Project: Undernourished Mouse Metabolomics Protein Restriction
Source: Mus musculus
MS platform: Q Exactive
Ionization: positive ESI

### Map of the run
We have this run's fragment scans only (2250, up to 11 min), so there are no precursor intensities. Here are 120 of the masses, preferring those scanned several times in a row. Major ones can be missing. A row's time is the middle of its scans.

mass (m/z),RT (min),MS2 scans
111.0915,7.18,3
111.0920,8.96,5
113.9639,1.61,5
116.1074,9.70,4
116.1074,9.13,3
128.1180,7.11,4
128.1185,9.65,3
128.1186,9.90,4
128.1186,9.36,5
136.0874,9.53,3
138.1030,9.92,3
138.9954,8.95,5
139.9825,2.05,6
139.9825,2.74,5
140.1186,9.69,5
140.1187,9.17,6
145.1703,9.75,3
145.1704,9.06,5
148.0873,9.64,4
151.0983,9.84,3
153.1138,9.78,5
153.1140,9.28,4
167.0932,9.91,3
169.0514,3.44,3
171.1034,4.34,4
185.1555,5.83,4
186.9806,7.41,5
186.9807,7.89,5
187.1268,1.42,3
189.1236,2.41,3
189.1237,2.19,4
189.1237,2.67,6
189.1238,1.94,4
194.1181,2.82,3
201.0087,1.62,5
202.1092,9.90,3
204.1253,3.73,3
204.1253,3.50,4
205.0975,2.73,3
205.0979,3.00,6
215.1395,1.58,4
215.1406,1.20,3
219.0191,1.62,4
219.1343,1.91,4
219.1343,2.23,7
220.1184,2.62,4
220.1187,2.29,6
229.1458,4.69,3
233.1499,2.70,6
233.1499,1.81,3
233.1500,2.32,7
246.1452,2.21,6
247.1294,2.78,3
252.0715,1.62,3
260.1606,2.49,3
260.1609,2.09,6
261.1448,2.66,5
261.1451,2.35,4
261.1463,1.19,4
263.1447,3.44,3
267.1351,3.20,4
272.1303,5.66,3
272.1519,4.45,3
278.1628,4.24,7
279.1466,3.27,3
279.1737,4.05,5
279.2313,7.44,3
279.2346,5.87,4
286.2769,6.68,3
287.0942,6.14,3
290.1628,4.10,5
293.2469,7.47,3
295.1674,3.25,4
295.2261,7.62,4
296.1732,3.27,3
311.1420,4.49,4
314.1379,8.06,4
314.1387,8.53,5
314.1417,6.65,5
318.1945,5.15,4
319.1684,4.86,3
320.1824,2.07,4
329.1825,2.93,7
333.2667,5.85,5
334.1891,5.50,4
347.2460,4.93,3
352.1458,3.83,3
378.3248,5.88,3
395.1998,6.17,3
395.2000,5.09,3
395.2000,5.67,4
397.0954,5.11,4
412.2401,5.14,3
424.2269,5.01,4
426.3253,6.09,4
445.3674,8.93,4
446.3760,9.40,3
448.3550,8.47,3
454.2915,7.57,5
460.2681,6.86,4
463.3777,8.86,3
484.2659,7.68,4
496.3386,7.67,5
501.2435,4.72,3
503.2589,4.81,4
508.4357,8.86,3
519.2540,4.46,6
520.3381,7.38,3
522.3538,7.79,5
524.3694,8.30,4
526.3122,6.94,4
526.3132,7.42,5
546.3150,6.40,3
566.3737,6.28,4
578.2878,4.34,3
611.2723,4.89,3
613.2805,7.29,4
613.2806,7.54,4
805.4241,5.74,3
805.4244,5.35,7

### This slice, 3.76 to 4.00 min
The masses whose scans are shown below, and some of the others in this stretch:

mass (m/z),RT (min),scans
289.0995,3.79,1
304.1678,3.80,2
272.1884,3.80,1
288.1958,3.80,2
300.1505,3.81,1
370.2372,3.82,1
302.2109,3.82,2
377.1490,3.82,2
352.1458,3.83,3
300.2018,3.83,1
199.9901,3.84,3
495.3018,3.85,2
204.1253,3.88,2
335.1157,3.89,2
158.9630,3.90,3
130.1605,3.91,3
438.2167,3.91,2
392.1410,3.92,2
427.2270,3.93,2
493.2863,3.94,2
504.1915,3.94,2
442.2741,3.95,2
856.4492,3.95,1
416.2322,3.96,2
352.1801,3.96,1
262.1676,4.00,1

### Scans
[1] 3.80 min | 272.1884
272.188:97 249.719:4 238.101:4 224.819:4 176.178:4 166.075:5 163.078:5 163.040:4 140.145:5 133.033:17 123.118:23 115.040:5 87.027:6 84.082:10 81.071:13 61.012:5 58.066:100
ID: Likely formula C14H25NO4 ([M+H]+, ion C14H26NO4+). A better scan would help confirm this. (p = 0.75).
Peaks:
m/z 58.066 C3H8N+
m/z 81.071 C6H9+
m/z 84.082 C5H10N+
m/z 115.040 C5H7O3+
m/z 123.118 C9H15+
m/z 140.145 C9H18N+
m/z 272.188 precursor
Possible structures for C14H25NO4 [M+H]+ (probability):
COC(=O)CCC(=O)OC1CC(C)(C)NC(C)(C)C1 (18%)
CC1(C)CC(OC(=O)CCCC(=O)O)CC(C)(C)N1 (16%)
CC(CC(=O)OC1CC(C)(C)NC(C)(C)C1)C(=O)O (3%)
not listed (63%)

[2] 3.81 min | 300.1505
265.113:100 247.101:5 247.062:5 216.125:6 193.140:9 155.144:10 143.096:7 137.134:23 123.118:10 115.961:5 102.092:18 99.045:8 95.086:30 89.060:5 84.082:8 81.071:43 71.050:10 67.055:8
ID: Ion formula probably C11H26NO6S+. A better scan would help confirm this. (p = 0.67).
Peaks:
m/z 67.055 C5H7+
m/z 71.050 C4H7O+
m/z 81.071 C6H9+
m/z 89.060 C4H9O2+
m/z 95.086 C7H11+
m/z 99.045 C5H7O2+
m/z 123.118 C9H15+
m/z 137.134 C10H17+
m/z 155.144 C10H19O+
m/z 216.125 C10H18NO4+
m/z 247.101 C11H19O4S+ loss of 2 H2O + NH3
m/z 265.113 C11H21O5S+ loss of H2O + NH3

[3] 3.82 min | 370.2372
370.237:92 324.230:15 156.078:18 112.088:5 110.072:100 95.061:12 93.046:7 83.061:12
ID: Ion formula probably C18H32N3O5+. A better scan would help confirm this. (p = 0.75).
Peaks:
m/z 83.061 C4H7N2+
m/z 93.046 C5H5N2+
m/z 95.061 C5H7N2+
m/z 110.072 C5H8N3+
m/z 112.088 C5H10N3+
m/z 324.230 C17H30N3O3+ loss of CH2O2
m/z 370.237 precursor

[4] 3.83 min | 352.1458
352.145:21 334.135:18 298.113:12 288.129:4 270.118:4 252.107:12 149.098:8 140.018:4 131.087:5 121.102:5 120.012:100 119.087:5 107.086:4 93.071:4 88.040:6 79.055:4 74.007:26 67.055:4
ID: Ion formula probably C14H26NO7S+. A better scan would help confirm this. (p = 0.61).
Peaks:
m/z 67.055 C5H7+
m/z 74.007 C2H4NS+
m/z 79.055 C6H7+
m/z 88.040 C3H6NO2+
m/z 93.071 C7H9+
m/z 119.087 C9H11+
m/z 120.012 C3H6NO2S+
m/z 121.102 C9H13+
m/z 131.087 C10H11+
m/z 149.098 C10H13O+
m/z 270.118 C13H20NO3S+
m/z 298.113 C14H20NO4S+ loss of 3 H2O
m/z 334.135 C14H24NO6S+ loss of H2O
m/z 352.145 precursor

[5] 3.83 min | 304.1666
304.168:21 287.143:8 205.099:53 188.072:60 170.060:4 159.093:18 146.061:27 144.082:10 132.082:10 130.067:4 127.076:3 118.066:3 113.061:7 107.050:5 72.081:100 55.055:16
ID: Tentatively Val-trp, CC(C)C(N)C(=O)NC(Cc1c[nH]c2ccccc12)C(=O)O or a related isomer (C16H21N3O3, [M+H]+). (p = 0.68).
Peaks:
m/z 55.055 C4H7+
m/z 72.081 C4H10N+
m/z 107.050 C7H7O+
m/z 113.061 C6H9O2+
m/z 130.067 C9H8N+
m/z 132.082 C9H10N+
m/z 144.082 C10H10N+
m/z 146.061 C9H8NO+
m/z 159.093 C10H11N2+
m/z 170.060 C11H8NO+
m/z 188.072 C11H10NO2+
m/z 205.099 C11H13N2O2+ loss of C5H9NO
m/z 287.143 C16H19N2O3+ loss of NH3
m/z 304.168 precursor
Possible structures for C16H21N3O3 [M+H]+ (probability):
Val-trp, CC(C)C(N)C(=O)NC(Cc1c[nH]c2ccccc12)C(=O)O (37%)
2-(2-aminopentanoylamino)-3-(1H-indol-3-yl)propanoic acid, CCCC(N)C(=O)NC(Cc1c[nH]c2ccccc12)C(=O)O (17%)
not listed (46%)

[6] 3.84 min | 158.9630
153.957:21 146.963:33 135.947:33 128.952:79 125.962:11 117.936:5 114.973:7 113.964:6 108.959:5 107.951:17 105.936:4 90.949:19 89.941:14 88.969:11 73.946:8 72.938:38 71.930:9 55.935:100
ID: Likely salt cluster ion. (p = 0.80)

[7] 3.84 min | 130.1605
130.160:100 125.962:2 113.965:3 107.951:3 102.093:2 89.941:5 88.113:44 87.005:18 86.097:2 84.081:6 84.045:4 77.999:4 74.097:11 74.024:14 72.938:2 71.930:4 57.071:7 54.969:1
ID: Ion formula probably C8H20N+. A better scan would help confirm this. (p = 0.84).
Peaks:
m/z 57.071 C4H9+ loss of C4H11N
m/z 74.097 C4H12N+ loss of C4H8
m/z 86.097 C5H12N+ loss of C3H8
m/z 88.113 C5H14N+ loss of C3H6
m/z 130.160 precursor

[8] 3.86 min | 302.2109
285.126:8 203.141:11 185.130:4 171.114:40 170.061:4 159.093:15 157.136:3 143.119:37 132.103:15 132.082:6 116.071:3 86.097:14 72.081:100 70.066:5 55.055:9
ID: Ion formula probably C14H28N3O4+. A better scan would help confirm this. (p = 0.67).
Peaks:
m/z 55.055 C4H7+
m/z 70.066 C4H8N+
m/z 72.081 C4H10N+
m/z 86.097 C5H12N+
m/z 132.082 C9H10N+
m/z 132.103 C6H14NO2+
m/z 143.119 C7H15N2O+
m/z 159.093 C10H11N2+
m/z 171.114 C8H15N2O2+
m/z 203.141 C9H19N2O3+ loss of C5H9NO

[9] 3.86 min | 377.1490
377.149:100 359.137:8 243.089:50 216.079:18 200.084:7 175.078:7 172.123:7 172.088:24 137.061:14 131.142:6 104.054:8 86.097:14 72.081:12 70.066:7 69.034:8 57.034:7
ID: [M+H]+ of C17H20N4O6; best candidate, uncertain: Riboflavin, Cc1cc2nc3c(=O)[nH]c(=O)nc-3n(CC(O)C(O)C(O)CO)c2cc1C. (p = 0.65). Likely class: Pteridines and derivatives.
Peaks:
m/z 57.034 C3H5O+
m/z 69.034 C4H5O+
m/z 70.066 C4H8N+
m/z 72.081 C4H10N+
m/z 86.097 C5H12N+
m/z 137.061 C8H9O2+
m/z 359.137 C17H19N4O5+ loss of H2O
m/z 377.149 precursor
Possible structures for C17H20N4O6 [M+H]+ (probability):
Riboflavin, Cc1cc2nc3c(=O)[nH]c(=O)nc-3n(CC(O)C(O)C(O)CO)c2cc1C (65%)
Cc1cc2nc3[nH]c(=O)n(CC(O)C(O)C(O)CO)c(=O)c3nc2cc1C (16%)
Cc1cc2nc(-c3nnco3)c(=O)n(CC(O)C(O)C(O)CO)c2cc1C (7%)
not listed (12%)

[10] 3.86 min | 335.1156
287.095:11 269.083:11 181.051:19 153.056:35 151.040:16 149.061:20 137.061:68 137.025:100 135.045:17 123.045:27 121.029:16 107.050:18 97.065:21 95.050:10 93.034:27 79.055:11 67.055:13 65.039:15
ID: Likely formula C17H18O7 ([M+H]+, ion C17H19O7+). (p = 0.82).
Peaks:
m/z 65.039 C5H5+
m/z 67.055 C5H7+
m/z 79.055 C6H7+
m/z 93.034 C6H5O+
m/z 95.050 C6H7O+
m/z 97.065 C6H9O+
m/z 107.050 C7H7O+
m/z 121.029 C7H5O2+
m/z 123.045 C7H7O2+
m/z 135.045 C8H7O2+
m/z 137.025 C7H5O3+
m/z 137.061 C8H9O2+
m/z 149.061 C9H9O2+
m/z 151.040 C8H7O3+
m/z 153.056 C8H9O3+
m/z 181.051 C9H9O4+
m/z 269.083 C16H13O4+
m/z 287.095 C16H15O5+ loss of CH4O2
Possible structures for C17H18O7 [M+H]+ (probability):
COc1cc(CO)ccc1OC(CO)C(=O)c1ccc(O)c(O)c1 (in silico) (19%)
not listed (81%)

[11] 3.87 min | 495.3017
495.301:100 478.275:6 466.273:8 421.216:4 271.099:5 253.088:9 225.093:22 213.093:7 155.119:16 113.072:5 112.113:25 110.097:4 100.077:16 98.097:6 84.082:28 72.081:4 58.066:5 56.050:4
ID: Likely formula C28H38N4O4 ([M+H]+, ion C28H39N4O4+). A better scan would help confirm this. (p = 0.86).
Peaks:
m/z 56.050 C3H6N+
m/z 58.066 C3H8N+
m/z 72.081 C4H10N+
m/z 84.082 C5H10N+
m/z 98.097 C6H12N+
m/z 100.077 C5H10NO+
m/z 110.097 C7H12N+
m/z 112.113 C7H14N+
m/z 113.072 C5H9N2O+
m/z 155.119 C8H15N2O+
m/z 213.093 C14H13O2+
m/z 225.093 C15H13O2+
m/z 253.088 C16H13O3+
m/z 421.216 C25H29N2O4+ loss of C3H10N2
m/z 466.273 C27H36N3O4+ loss of CH3N
m/z 478.275 C28H36N3O4+ loss of NH3
m/z 495.301 precursor
Possible structures for C28H38N4O4 [M+H]+ (probability):
O=C1CC2NCCCNCCCCN(CCCN1)C(=O)CCc1ccc(O)c(c1)Oc1ccc2cc1 (in silico) (10%)
O=C1CC(c2ccc(O)cc2)NCCCNCCCCN(C(=O)C=Cc2ccc(O)cc2)CCCN1 (3%)
not listed (87%)

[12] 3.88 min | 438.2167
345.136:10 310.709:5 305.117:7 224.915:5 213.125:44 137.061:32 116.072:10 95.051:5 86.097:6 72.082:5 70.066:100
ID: Ion formula probably C21H29N5NaO4+. Another ion of the same compound would help confirm this. (p = 0.65).
Peaks:
m/z 70.066 C4H8N+
m/z 72.082 C4H10N+
m/z 86.097 C5H12N+
m/z 95.051 C6H7O+
m/z 116.072 C5H10NO2+
m/z 137.061 C8H9O2+

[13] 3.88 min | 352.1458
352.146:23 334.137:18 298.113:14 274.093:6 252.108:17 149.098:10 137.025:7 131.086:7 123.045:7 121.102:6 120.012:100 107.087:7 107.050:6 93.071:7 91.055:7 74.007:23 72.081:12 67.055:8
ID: Ion formula probably C14H26NO7S+. A better scan would help confirm this. (p = 0.52).
Peaks:
m/z 67.055 C5H7+
m/z 72.081 C4H10N+
m/z 74.007 C2H4NS+
m/z 91.055 C7H7+
m/z 93.071 C7H9+
m/z 107.050 C7H7O+
m/z 107.087 C8H11+
m/z 120.012 C3H6NO2S+
m/z 121.102 C9H13+
m/z 123.045 C7H7O2+
m/z 131.086 C10H11+
m/z 137.025 C7H5O3+
m/z 149.098 C10H13O+
m/z 298.113 C14H20NO4S+ loss of 3 H2O
m/z 352.146 precursor

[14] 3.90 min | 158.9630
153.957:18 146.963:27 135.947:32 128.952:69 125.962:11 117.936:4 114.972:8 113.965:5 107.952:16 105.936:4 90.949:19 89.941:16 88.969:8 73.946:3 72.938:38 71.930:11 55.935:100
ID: Likely salt cluster ion. (p = 0.80)

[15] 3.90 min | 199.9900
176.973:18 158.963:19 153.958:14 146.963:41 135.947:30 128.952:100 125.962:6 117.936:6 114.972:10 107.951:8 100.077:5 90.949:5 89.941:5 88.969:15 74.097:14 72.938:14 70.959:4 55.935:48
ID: Likely inorganic or metal-containing ion. (p = 0.80)

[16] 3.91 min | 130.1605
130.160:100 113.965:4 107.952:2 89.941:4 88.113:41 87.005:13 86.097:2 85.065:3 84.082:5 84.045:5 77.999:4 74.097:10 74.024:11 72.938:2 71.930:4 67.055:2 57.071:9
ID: Ion formula probably C8H20N+. A better scan would help confirm this. (p = 0.71).
Peaks:
m/z 57.071 C4H9+ loss of C4H11N
m/z 74.097 C4H12N+ loss of C4H8
m/z 86.097 C5H12N+ loss of C3H8
m/z 88.113 C5H14N+ loss of C3H6
m/z 130.160 precursor

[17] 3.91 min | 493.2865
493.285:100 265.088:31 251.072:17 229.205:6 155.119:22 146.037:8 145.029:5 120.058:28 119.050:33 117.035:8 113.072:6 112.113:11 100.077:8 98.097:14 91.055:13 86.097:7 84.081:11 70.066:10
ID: Likely formula C28H36N4O4 ([M+H]+, ion C28H37N4O4+). A better scan would help confirm this. (p = 0.70).
Peaks:
m/z 70.066 C4H8N+
m/z 84.081 C5H10N+
m/z 86.097 C5H12N+
m/z 91.055 C7H7+
m/z 98.097 C6H12N+
m/z 100.077 C5H10NO+
m/z 112.113 C7H14N+
m/z 113.072 C5H9N2O+
m/z 117.035 C8H5O+
m/z 119.050 C8H7O+
m/z 145.029 C9H5O2+
m/z 155.119 C8H15N2O+
m/z 229.205 C11H25N4O+
m/z 251.072 C16H11O3+
m/z 265.088 C17H13O3+
m/z 493.285 precursor
Possible structures for C28H36N4O4 [M+H]+ (probability):
O=C1C2c3cc(ccc3OC2c2ccc(O)cc2)C2CC(O)=NCCCN1CCCCNCCCN2 (23%)
O=C1CC2NCCCCNCCCN(CCCN1)C(=O)C1c3cc2ccc3OC1c1ccc(O)cc1 (5%)
O=C1CC2NCCCNCCCCN(CCCN1)C(=O)C=Cc1ccc(O)c(c1)Oc1ccc2cc1 (5%)
O=C1CC2NCCCNCCCCN(CCCN1)C(=O)C1c3c(cccc32)OC1c1ccc(O)cc1 (4%)
not listed (63%)

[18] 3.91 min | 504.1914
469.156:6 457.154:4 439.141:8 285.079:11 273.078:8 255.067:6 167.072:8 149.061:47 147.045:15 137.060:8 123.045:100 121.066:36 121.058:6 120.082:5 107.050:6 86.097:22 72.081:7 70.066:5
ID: Ion formula probably C25H30NO10+. A better scan would help confirm this. (p = 0.83).
Peaks:
m/z 107.050 C7H7O+
m/z 121.066 C8H9O+
m/z 123.045 C7H7O2+
m/z 137.060 C8H9O2+
m/z 147.045 C9H7O2+
m/z 149.061 C9H9O2+
m/z 167.072 C9H11O3+
m/z 255.067 C15H11O4+
m/z 273.078 C15H13O5+
m/z 439.141 C24H23O8+
m/z 457.154 C24H25O9+ loss of CH5NO
m/z 469.156 C25H25O9+ loss of H2O + NH3

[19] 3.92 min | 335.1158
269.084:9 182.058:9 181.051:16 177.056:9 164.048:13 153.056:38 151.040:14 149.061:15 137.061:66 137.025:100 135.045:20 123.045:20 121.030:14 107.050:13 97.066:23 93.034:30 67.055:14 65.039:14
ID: Likely formula C17H18O7 ([M+H]+, ion C17H19O7+). (p = 0.82).
Peaks:
m/z 65.039 C5H5+
m/z 67.055 C5H7+
m/z 93.034 C6H5O+
m/z 97.066 C6H9O+
m/z 107.050 C7H7O+
m/z 121.030 C7H5O2+
m/z 123.045 C7H7O2+
m/z 135.045 C8H7O2+
m/z 137.025 C7H5O3+
m/z 137.061 C8H9O2+
m/z 149.061 C9H9O2+
m/z 151.040 C8H7O3+
m/z 153.056 C8H9O3+
m/z 177.056 C10H9O3+
m/z 181.051 C9H9O4+
m/z 269.084 C16H13O4+
Possible structures for C17H18O7 [M+H]+ (probability):
COc1cc(CO)ccc1OC(CO)C(=O)c1ccc(O)c(O)c1 (in silico) (19%)
not listed (81%)

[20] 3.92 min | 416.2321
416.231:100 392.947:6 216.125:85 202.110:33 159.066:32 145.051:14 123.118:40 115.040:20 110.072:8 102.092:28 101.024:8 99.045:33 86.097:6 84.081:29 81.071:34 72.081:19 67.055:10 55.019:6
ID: Likely formula C20H33NO8 ([M+H]+, ion C20H34NO8+). A better scan would help confirm this. (p = 0.86).
Peaks:
m/z 55.019 C3H3O+
m/z 67.055 C5H7+
m/z 72.081 C4H10N+
m/z 81.071 C6H9+
m/z 84.081 C5H10N+
m/z 86.097 C5H12N+
m/z 99.045 C5H7O2+
m/z 101.024 C4H5O3+
m/z 102.092 C5H12NO+
m/z 115.040 C5H7O3+
m/z 123.118 C9H15+
m/z 145.051 C6H9O4+
m/z 159.066 C7H11O4+
m/z 202.110 C9H16NO4+
m/z 216.125 C10H18NO4+
m/z 416.231 precursor

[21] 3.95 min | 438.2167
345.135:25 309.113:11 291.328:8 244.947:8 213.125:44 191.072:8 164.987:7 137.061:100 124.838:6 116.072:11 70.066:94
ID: Comes out with scan 20, and together they fit one molecule, C20H33NO8, as [M+H]+ there and [M+Na]+ here. Without that clue: Ion formula probably C22H32NO8+. A better scan would help confirm this. (p = 0.88).
Peaks:
m/z 137.061 C8H9O2+
m/z 191.072 C11H11O3+
m/z 213.125 C15H17O+
m/z 309.113 C19H17O4+
m/z 345.135 C19H21O6+

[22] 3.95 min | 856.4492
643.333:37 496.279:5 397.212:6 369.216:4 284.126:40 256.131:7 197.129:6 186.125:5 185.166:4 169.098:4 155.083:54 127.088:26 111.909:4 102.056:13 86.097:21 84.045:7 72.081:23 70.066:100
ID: Likely formula C37H61N9O14 ([M+H]+, ion C37H62N9O14+). A better scan would help confirm this. (p = 0.85).
Peaks:
m/z 70.066 C4H8N+
m/z 72.081 C4H10N+
m/z 84.045 C4H6NO+
m/z 86.097 C5H12N+
m/z 102.056 C4H8NO2+
m/z 127.088 C6H11N2O+
m/z 155.083 C7H11N2O2+
m/z 186.125 C8H16N3O2+
m/z 197.129 C10H17N2O2+

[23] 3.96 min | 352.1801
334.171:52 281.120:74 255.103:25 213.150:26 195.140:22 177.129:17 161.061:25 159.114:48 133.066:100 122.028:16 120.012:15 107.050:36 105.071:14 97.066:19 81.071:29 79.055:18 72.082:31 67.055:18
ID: Ion formula probably C18H26NO6+. (p = 0.86).
Peaks:
m/z 67.055 C5H7+
m/z 79.055 C6H7+
m/z 81.071 C6H9+
m/z 97.066 C6H9O+
m/z 105.071 C8H9+
m/z 107.050 C7H7O+
m/z 133.066 C9H9O+
m/z 161.061 C10H9O2+
m/z 177.129 C12H17O+
m/z 195.140 C12H19O2+
m/z 213.150 C12H21O3+
m/z 255.103 C16H15O3+
m/z 281.120 C18H17O3+

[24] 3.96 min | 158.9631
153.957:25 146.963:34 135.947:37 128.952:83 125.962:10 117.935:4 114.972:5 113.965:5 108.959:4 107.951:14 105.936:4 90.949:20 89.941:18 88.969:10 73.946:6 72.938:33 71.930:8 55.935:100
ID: Likely salt cluster ion. (p = 0.80)

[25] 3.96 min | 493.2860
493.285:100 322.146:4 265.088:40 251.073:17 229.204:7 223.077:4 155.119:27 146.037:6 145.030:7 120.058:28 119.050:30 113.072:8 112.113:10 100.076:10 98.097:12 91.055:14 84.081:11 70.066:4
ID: Likely formula C28H36N4O4 ([M+H]+, ion C28H37N4O4+). (p = 0.77).
Peaks:
m/z 70.066 C4H8N+
m/z 84.081 C5H10N+
m/z 91.055 C7H7+
m/z 98.097 C6H12N+
m/z 100.076 C5H10NO+
m/z 112.113 C7H14N+
m/z 113.072 C5H9N2O+
m/z 119.050 C8H7O+
m/z 145.030 C9H5O2+
m/z 155.119 C8H15N2O+
m/z 223.077 C15H11O2+
m/z 229.204 C11H25N4O+
m/z 265.088 C17H13O3+
m/z 322.146 C20H20NO3+
m/z 493.285 precursor
Possible structures for C28H36N4O4 [M+H]+ (probability):
O=C1C2c3cc(ccc3OC2c2ccc(O)cc2)C2CC(O)=NCCCN1CCCCNCCCN2 (24%)
O=C1CC2NCCCNCCCCN(CCCN1)C(=O)C=Cc1ccc(O)c(c1)Oc1ccc2cc1 (20%)
O=C1CC2NCCCNCCCCN(CCCN1)C(=O)C1c3c(cccc32)OC1c1ccc(O)cc1 (6%)
O=C1CC2NCCCCNCCCN(CCCN1)C(=O)C1c3cc2ccc3OC1c1ccc(O)cc1 (3%)
not listed (47%)

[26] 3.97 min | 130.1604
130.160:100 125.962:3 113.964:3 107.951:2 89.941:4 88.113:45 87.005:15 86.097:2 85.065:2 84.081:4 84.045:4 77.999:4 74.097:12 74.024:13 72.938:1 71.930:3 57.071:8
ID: Ion formula probably C8H20N+. A better scan would help confirm this. (p = 0.72).
Peaks:
m/z 57.071 C4H9+ loss of C4H11N
m/z 74.097 C4H12N+ loss of C4H8
m/z 88.113 C5H14N+ loss of C3H6
m/z 130.160 precursor

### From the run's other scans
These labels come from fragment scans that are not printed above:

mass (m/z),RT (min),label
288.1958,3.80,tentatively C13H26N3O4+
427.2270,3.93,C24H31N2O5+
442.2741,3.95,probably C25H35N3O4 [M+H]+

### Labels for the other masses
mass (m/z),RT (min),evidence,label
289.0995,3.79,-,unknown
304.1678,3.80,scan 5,"tentatively Val-trp or an isomer, C16H21N3O3 [M+H]+"
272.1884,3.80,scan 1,probably C14H25NO4 [M+H]+
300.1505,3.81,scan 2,tentatively C11H26NO6S+
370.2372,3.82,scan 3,tentatively C18H32N3O5+
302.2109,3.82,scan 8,tentatively C14H28N3O4+
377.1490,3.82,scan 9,"tentatively Riboflavin, C17H20N4O6 [M+H]+"
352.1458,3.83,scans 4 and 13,tentatively C14H26NO7S+
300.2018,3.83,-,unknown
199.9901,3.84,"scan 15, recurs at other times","probably an inorganic or metal-containing ion (perhaps background, or a peak's tail)"
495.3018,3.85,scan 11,probably C28H38N4O4 [M+H]+
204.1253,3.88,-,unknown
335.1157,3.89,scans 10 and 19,probably C17H18O7 [M+H]+
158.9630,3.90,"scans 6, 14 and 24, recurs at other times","probably a salt cluster ion (perhaps background, or a peak's tail)"
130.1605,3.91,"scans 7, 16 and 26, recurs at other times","tentatively C8H20N+ (perhaps background, or a peak's tail)"
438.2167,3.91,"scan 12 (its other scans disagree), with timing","tentatively C21H29N5NaO4+, though it may just be [M+Na]+ of the molecule that gives 416.2322 (C20H33NO8)"
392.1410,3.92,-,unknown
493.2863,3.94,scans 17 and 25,probably C28H36N4O4 [M+H]+
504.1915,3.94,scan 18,tentatively C25H30NO10+
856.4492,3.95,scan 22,probably C37H61N9O14 [M+H]+
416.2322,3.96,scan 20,probably C20H33NO8 [M+H]+
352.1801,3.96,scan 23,tentatively C18H26NO6+
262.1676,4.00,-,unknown